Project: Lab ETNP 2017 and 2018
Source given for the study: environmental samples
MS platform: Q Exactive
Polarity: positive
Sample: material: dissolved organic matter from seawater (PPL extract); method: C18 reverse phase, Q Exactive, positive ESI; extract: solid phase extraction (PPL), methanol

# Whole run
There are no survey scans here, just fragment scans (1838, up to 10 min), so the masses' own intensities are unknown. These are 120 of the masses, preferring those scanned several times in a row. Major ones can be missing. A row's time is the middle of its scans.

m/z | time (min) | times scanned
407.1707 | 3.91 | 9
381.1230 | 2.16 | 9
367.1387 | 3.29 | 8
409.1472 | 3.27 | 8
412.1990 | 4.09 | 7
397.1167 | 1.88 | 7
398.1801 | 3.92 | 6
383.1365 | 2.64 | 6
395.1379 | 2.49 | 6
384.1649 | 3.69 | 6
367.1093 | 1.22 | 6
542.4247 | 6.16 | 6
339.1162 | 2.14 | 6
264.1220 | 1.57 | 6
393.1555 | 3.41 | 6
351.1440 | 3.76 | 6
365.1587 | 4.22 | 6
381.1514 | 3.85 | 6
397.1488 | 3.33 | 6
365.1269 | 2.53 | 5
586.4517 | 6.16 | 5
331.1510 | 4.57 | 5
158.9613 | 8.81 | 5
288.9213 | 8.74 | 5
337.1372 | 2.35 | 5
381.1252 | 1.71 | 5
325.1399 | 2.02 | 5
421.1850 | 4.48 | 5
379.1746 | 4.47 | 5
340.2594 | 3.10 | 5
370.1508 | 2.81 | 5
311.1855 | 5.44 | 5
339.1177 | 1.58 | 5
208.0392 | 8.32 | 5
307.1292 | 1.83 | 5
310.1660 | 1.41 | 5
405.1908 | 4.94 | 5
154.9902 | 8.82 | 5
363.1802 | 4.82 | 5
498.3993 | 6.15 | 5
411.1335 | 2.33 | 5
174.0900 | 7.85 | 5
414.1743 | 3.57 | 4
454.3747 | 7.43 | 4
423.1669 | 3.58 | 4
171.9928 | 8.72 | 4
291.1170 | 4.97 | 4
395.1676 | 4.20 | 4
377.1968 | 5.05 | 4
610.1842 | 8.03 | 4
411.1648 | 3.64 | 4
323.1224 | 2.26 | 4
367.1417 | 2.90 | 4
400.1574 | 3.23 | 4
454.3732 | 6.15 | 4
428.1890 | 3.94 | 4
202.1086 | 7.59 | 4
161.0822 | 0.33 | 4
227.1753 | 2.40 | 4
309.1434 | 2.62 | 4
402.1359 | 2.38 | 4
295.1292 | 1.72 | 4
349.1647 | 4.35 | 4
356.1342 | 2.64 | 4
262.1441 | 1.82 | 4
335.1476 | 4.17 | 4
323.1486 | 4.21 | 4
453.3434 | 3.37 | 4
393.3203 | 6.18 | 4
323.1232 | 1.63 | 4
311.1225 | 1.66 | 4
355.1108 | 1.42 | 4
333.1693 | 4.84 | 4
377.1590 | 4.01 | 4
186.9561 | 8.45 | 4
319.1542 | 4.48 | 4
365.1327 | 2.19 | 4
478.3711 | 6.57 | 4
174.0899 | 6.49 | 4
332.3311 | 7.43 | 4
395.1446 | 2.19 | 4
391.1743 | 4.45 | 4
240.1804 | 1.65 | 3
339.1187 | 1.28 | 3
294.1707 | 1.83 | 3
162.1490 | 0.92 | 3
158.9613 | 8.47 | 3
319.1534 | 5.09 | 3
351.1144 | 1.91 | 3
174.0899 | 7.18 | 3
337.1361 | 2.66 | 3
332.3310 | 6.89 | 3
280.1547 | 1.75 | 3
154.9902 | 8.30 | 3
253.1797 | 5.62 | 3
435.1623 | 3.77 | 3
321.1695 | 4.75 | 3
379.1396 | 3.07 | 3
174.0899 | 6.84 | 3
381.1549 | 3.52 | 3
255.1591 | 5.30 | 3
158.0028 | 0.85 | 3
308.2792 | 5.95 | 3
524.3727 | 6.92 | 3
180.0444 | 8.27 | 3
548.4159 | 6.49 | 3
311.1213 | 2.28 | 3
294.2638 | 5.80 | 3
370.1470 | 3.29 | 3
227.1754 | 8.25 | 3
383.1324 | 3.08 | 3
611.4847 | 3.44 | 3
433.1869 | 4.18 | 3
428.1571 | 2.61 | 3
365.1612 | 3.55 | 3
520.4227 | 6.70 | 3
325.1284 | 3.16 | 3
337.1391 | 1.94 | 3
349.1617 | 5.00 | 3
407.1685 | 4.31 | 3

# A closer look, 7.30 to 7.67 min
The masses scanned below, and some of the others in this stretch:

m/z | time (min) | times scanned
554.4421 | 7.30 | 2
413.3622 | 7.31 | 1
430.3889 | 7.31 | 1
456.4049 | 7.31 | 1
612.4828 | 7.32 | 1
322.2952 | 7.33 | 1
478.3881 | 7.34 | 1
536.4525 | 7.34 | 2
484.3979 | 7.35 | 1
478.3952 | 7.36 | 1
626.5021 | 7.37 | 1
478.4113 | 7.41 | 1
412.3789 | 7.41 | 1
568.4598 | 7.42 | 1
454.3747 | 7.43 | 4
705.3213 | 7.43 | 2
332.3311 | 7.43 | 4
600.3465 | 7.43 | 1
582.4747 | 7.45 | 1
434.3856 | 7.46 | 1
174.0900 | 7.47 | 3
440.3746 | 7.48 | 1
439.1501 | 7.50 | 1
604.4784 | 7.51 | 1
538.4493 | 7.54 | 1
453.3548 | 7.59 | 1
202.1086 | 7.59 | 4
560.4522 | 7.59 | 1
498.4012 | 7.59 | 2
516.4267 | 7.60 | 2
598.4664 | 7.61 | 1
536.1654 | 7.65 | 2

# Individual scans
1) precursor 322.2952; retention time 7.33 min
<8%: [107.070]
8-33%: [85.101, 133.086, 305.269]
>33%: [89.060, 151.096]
Tentatively 2-[2-(2-undecoxyethoxy)ethoxy]ethanol, CCCCCCCCCCCOCCOCCOCCO or a related isomer (C17H36O4, [M+NH4]+). Confidence 0.69. Likely class: Organooxygen compounds.
Annotated peaks: 85.101 C6H13+; 107.070 C4H11O3+; 151.096 C6H15O4+; 305.269 C17H37O4+ loss of NH3

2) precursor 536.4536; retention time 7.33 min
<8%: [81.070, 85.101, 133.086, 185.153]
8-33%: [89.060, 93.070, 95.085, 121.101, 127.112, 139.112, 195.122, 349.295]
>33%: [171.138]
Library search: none. Ranked ion formulas (unconfirmed): C29H62NO7+, score 0.14. Low-mass fragments fit 171.138 C10H19O2+, 139.112 C9H15O+, 133.086 C6H13O3+, 127.112 C8H15O+, 121.101 C9H13+, 95.085 C7H11+, 93.070 C7H9+, 89.060 C4H9O2+. Often a marker: 89.060 (polyethylene glycol unit); isomers are possible.

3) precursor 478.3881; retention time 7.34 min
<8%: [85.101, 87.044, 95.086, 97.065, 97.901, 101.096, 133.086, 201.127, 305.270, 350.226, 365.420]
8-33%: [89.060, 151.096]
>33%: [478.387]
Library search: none. Formula: undetermined. Low-mass fragments fit 133.086 C6H13O3+, 97.065 C6H9O+, 95.086 C7H11+, 89.060 C4H9O2+, 87.044 C4H7O2+, 85.101 C6H13+. Often a marker: 133.086 (polyethylene glycol unit), 89.060 (polyethylene glycol unit); isomers are possible.

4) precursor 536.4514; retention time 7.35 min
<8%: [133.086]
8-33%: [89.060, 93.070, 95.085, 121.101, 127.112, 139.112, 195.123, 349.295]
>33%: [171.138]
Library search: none. Ranked ion formulas (unconfirmed): C29H62NO7+, score 0.69. The first would be C29H58O7 as [M+NH4]+. If C29H62NO7+: fragment formulas: 349.295 C19H41O5+, 195.123 C8H19O5+, 171.138 C10H19O2+, 139.112 C9H15O+, 127.112 C8H15O+, 121.101 C9H13+, 95.085 C7H11+, 93.070 C7H9+.

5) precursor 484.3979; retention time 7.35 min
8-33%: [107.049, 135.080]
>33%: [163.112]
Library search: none. Ranked ion formulas (unconfirmed): C28H54NO5+, score 0.56. If C28H54NO5+: peaks explained: 163.112 C11H15O+, 135.080 C9H11O+, 107.049 C7H7O+.

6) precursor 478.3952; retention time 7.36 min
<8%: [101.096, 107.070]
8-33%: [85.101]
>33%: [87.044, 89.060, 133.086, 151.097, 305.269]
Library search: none. Formula: undetermined. Low-mass fragments fit 151.097 C6H15O4+, 133.086 C6H13O3+, 107.070 C4H11O3+, 89.060 C4H9O2+, 87.044 C4H7O2+, 85.101 C6H13+. Often a marker: 133.086 (polyethylene glycol unit), 89.060 (polyethylene glycol unit); isomers are possible.

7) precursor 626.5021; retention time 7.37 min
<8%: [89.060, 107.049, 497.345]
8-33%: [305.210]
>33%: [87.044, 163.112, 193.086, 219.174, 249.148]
Ion C36H68NO7+, likely [M+NH4]+ of C36H64O7; structure open. Confidence 0.97. Likely class: Fatty Acyls.
Annotated peaks: 87.044 C4H7O2+; 107.049 C7H7O+; 163.112 C11H15O+; 193.086 C11H13O3+; 219.174 C15H23O+; 249.148 C15H21O3+; 305.210 C19H29O3+; 497.345 C28H49O7+
Structure candidates for C36H64O7 [M+NH4]+, most likely first: CCCCCCCCCCCOCCOCCOCCOCCOC(=O)CCc1cc(C(C)(C)C)c(O)c(C(C)(C)C)c1 (in silico) (0.15); something else (0.85)

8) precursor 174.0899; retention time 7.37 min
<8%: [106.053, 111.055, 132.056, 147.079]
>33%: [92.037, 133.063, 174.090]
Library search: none. Formula: undetermined. Mass differences fit HCN to 147.079. Low-mass fragments fit 132.056 C7H6N3+.

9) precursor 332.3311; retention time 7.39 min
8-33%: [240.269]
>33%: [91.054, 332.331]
Composition C23H42N+; not identified further. Confidence 1.00. Likely class: Benzene and substituted derivatives.
Annotated peaks: 91.054 C7H7+; 240.269 C16H34N+ loss of C7H8; 332.331 precursor

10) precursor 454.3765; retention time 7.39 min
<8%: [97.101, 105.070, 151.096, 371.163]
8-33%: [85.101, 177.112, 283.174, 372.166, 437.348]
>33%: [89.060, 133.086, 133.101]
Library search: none. Formula: undetermined. Low-mass fragments fit 133.101 C10H13+, 133.086 C6H13O3+, 105.070 C8H9+, 89.060 C4H9O2+, 85.101 C6H13+. Often a marker: 133.086 (polyethylene glycol unit), 89.060 (polyethylene glycol unit); isomers are possible.

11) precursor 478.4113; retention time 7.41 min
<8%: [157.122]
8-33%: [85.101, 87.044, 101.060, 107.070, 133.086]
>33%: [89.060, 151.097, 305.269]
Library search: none. Ranked ion formulas (unconfirmed): C26H56NO6+, score 0.58. If C26H56NO6+: fragments: 305.269 C17H37O4+, 157.122 C9H17O2+, 151.097 C6H15O4+, 107.070 C4H11O3+, 101.060 C5H9O2+, 87.044 C4H7O2+, 85.101 C6H13+.

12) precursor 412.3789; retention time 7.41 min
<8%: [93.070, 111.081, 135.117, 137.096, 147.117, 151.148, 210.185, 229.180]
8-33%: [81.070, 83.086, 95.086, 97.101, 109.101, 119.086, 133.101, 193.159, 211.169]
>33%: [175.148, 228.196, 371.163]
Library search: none. Formula: undetermined. Low-mass fragments fit 151.148 C11H19+, 147.117 C11H15+, 133.101 C10H13+, 119.086 C9H11+, 111.081 C7H11O+, 109.101 C8H13+, 97.101 C7H13+, 95.086 C7H11+, 83.086 C6H11+, 81.070 C6H9+.

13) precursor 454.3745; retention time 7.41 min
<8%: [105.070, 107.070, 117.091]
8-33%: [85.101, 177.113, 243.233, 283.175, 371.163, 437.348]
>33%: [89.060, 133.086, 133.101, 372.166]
Tentatively CCCCCCCCCCCOCCOCCOCCOCCOCCOCCO or a related isomer (C23H48O7, [M+NH4]+). Confidence 0.61. Likely class: Organooxygen compounds. A better scan would help confirm this.
Annotated peaks: 85.101 C6H13+; 89.060 C4H9O2+; 105.070 C8H9+; 107.070 C4H11O3+; 117.091 C6H13O2+; 133.086 C6H13O3+; 133.101 C10H13+; 177.113 C8H17O4+; 283.175 C12H27O7+; 437.348 C23H49O7+ loss of NH3

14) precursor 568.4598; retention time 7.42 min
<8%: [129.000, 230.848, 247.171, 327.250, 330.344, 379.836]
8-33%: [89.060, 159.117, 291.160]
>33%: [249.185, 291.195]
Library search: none. Formula: undetermined. Low-mass fragments fit 159.117 C12H15+, 89.060 C4H9O2+.

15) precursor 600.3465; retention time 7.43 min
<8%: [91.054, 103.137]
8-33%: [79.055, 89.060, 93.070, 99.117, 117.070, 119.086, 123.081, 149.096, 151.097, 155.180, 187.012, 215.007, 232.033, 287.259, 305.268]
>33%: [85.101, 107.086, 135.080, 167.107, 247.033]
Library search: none. Formula: undetermined. Low-mass fragments fit 155.180 C11H23+, 151.097 C6H15O4+, 149.096 C10H13O+, 135.080 C9H11O+, 123.081 C8H11O+, 119.086 C9H11+, 117.070 C9H9+, 107.086 C8H11+, 99.117 C7H15+, 93.070 C7H9+, 91.054 C7H7+, 89.060 C4H9O2+, 85.101 C6H13+, 79.055 C6H7+. Often a marker: 89.060 (polyethylene glycol unit); isomers are possible.

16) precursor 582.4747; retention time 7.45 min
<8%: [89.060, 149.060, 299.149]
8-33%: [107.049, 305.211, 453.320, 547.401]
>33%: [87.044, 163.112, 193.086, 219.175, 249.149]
Ion C34H64NO6+, likely [M+NH4]+ of C34H60O6; structure open. Confidence 0.99. Likely class: Fatty Acyls.
Annotated peaks: 87.044 C4H7O2+; 107.049 C7H7O+; 149.060 C9H9O2+; 163.112 C11H15O+; 193.086 C11H13O3+; 219.175 C15H23O+; 249.149 C15H21O3+; 299.149 C15H23O6+; 305.211 C19H29O3+; 453.320 C26H45O6+
Structure candidates for C34H60O6 [M+NH4]+, most likely first: CCCCCCCCCCCOCCOCCOCCOC(=O)CCc1cc(C(C)(C)C)c(O)c(C(C)(C)C)c1 (in silico) (0.15); something else (0.85)

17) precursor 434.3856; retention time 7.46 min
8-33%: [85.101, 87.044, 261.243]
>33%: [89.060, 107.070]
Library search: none. Ranked ion formulas (unconfirmed): C24H52NO5+, score 0.31. Low-mass fragments fit 107.070 C4H11O3+, 89.060 C4H9O2+, 87.044 C4H7O2+, 85.101 C6H13+. Often a marker: 89.060 (polyethylene glycol unit); isomers are possible.

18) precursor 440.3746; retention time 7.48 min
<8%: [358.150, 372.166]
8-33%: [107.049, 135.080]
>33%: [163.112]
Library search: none. Ranked ion formulas (unconfirmed): C26H50NO4+, score 0.27. Low-mass fragments fit 163.112 C11H15O+, 135.080 C9H11O+, 107.049 C7H7O+.

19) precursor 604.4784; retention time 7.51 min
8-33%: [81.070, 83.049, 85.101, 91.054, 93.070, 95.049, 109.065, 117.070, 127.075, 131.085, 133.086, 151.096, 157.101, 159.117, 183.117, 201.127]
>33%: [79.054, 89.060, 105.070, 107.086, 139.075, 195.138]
Ion formula probably C33H66NO8+. Confidence 0.68.
Annotated peaks: 79.054 C6H7+; 81.070 C6H9+; 83.049 C5H7O+; 85.101 C6H13+; 91.054 C7H7+; 93.070 C7H9+; 95.049 C6H7O+; 105.070 C8H9+; 107.086 C8H11+; 109.065 C7H9O+; 117.070 C9H9+; 127.075 C7H11O2+; 131.085 C10H11+; 139.075 C8H11O2+; 151.096 C6H15O4+; 157.101 C12H13+; 159.117 C12H15+; 183.117 C14H15+; 195.138 C12H19O2+; 201.127 C14H17O+
Structure candidates for C33H62O8 [M+NH4]+, most likely first: PM-toxin B, CCCCCC(O)CC(=O)CCCCCC(O)CC(=O)CCCCCC(O)CC(=O)CCCCCC(O)CC(C)O (0.45); something else (0.55)

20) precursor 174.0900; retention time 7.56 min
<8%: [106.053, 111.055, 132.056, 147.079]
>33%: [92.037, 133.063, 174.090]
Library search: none. Formula: undetermined. Low-mass fragments fit 132.056 C7H6N3+.

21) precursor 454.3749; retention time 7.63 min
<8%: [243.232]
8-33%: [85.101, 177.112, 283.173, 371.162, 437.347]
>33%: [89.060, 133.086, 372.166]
Composition C23H52NO7+; not identified further. Confidence 0.99. Likely class: Organooxygen compounds.
Annotated peaks: 85.101 C6H13+; 89.060 C4H9O2+; 133.086 C6H13O3+; 177.112 C8H17O4+; 243.232 C15H31O2+; 437.347 C23H49O7+ loss of NH3

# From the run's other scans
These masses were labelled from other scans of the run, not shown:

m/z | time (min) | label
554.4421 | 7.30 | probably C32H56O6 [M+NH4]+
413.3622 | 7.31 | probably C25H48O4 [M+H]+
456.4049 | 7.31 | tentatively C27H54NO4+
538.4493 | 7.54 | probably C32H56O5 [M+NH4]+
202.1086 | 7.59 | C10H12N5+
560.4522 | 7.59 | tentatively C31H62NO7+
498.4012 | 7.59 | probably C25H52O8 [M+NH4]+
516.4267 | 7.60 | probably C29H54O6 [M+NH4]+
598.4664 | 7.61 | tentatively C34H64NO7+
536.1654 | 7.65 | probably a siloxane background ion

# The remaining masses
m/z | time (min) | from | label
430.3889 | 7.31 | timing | probably [M+NH4]+ of the molecule that gives 413.3622 (C25H48O4)
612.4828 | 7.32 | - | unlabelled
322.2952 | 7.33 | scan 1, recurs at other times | tentatively 2-[2-(2-undecoxyethoxy)ethoxy]ethanol or an isomer, C17H36O4 [M+NH4]+, usually a lab contaminant (perhaps background, or a peak's tail)
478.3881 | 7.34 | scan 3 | unlabelled
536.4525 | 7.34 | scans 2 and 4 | unlabelled
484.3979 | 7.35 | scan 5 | unlabelled
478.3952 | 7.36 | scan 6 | unlabelled
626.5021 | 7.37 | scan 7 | probably C36H64O7 [M+NH4]+
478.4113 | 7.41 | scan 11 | unlabelled
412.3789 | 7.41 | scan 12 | unlabelled
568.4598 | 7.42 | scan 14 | unlabelled
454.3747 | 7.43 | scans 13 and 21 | tentatively CCCCCCCCCCCOCCOCCOCCOCCOCCOCCO or an isomer, C23H48O7 [M+NH4]+, usually a lab contaminant
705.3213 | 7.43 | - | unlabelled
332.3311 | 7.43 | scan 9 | C23H42N+
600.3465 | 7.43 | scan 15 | unlabelled
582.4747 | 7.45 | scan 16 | probably C34H60O6 [M+NH4]+
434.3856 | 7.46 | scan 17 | unlabelled
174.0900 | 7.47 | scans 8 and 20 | unlabelled
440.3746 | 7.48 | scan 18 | unlabelled
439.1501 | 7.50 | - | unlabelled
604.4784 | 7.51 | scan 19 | tentatively C33H66NO8+
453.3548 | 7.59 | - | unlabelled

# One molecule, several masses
- At 7.31 min, 2 masses probably come from one molecule, C25H48O4: 413.3622 [M+H]+ and 430.3889 [M+NH4]+.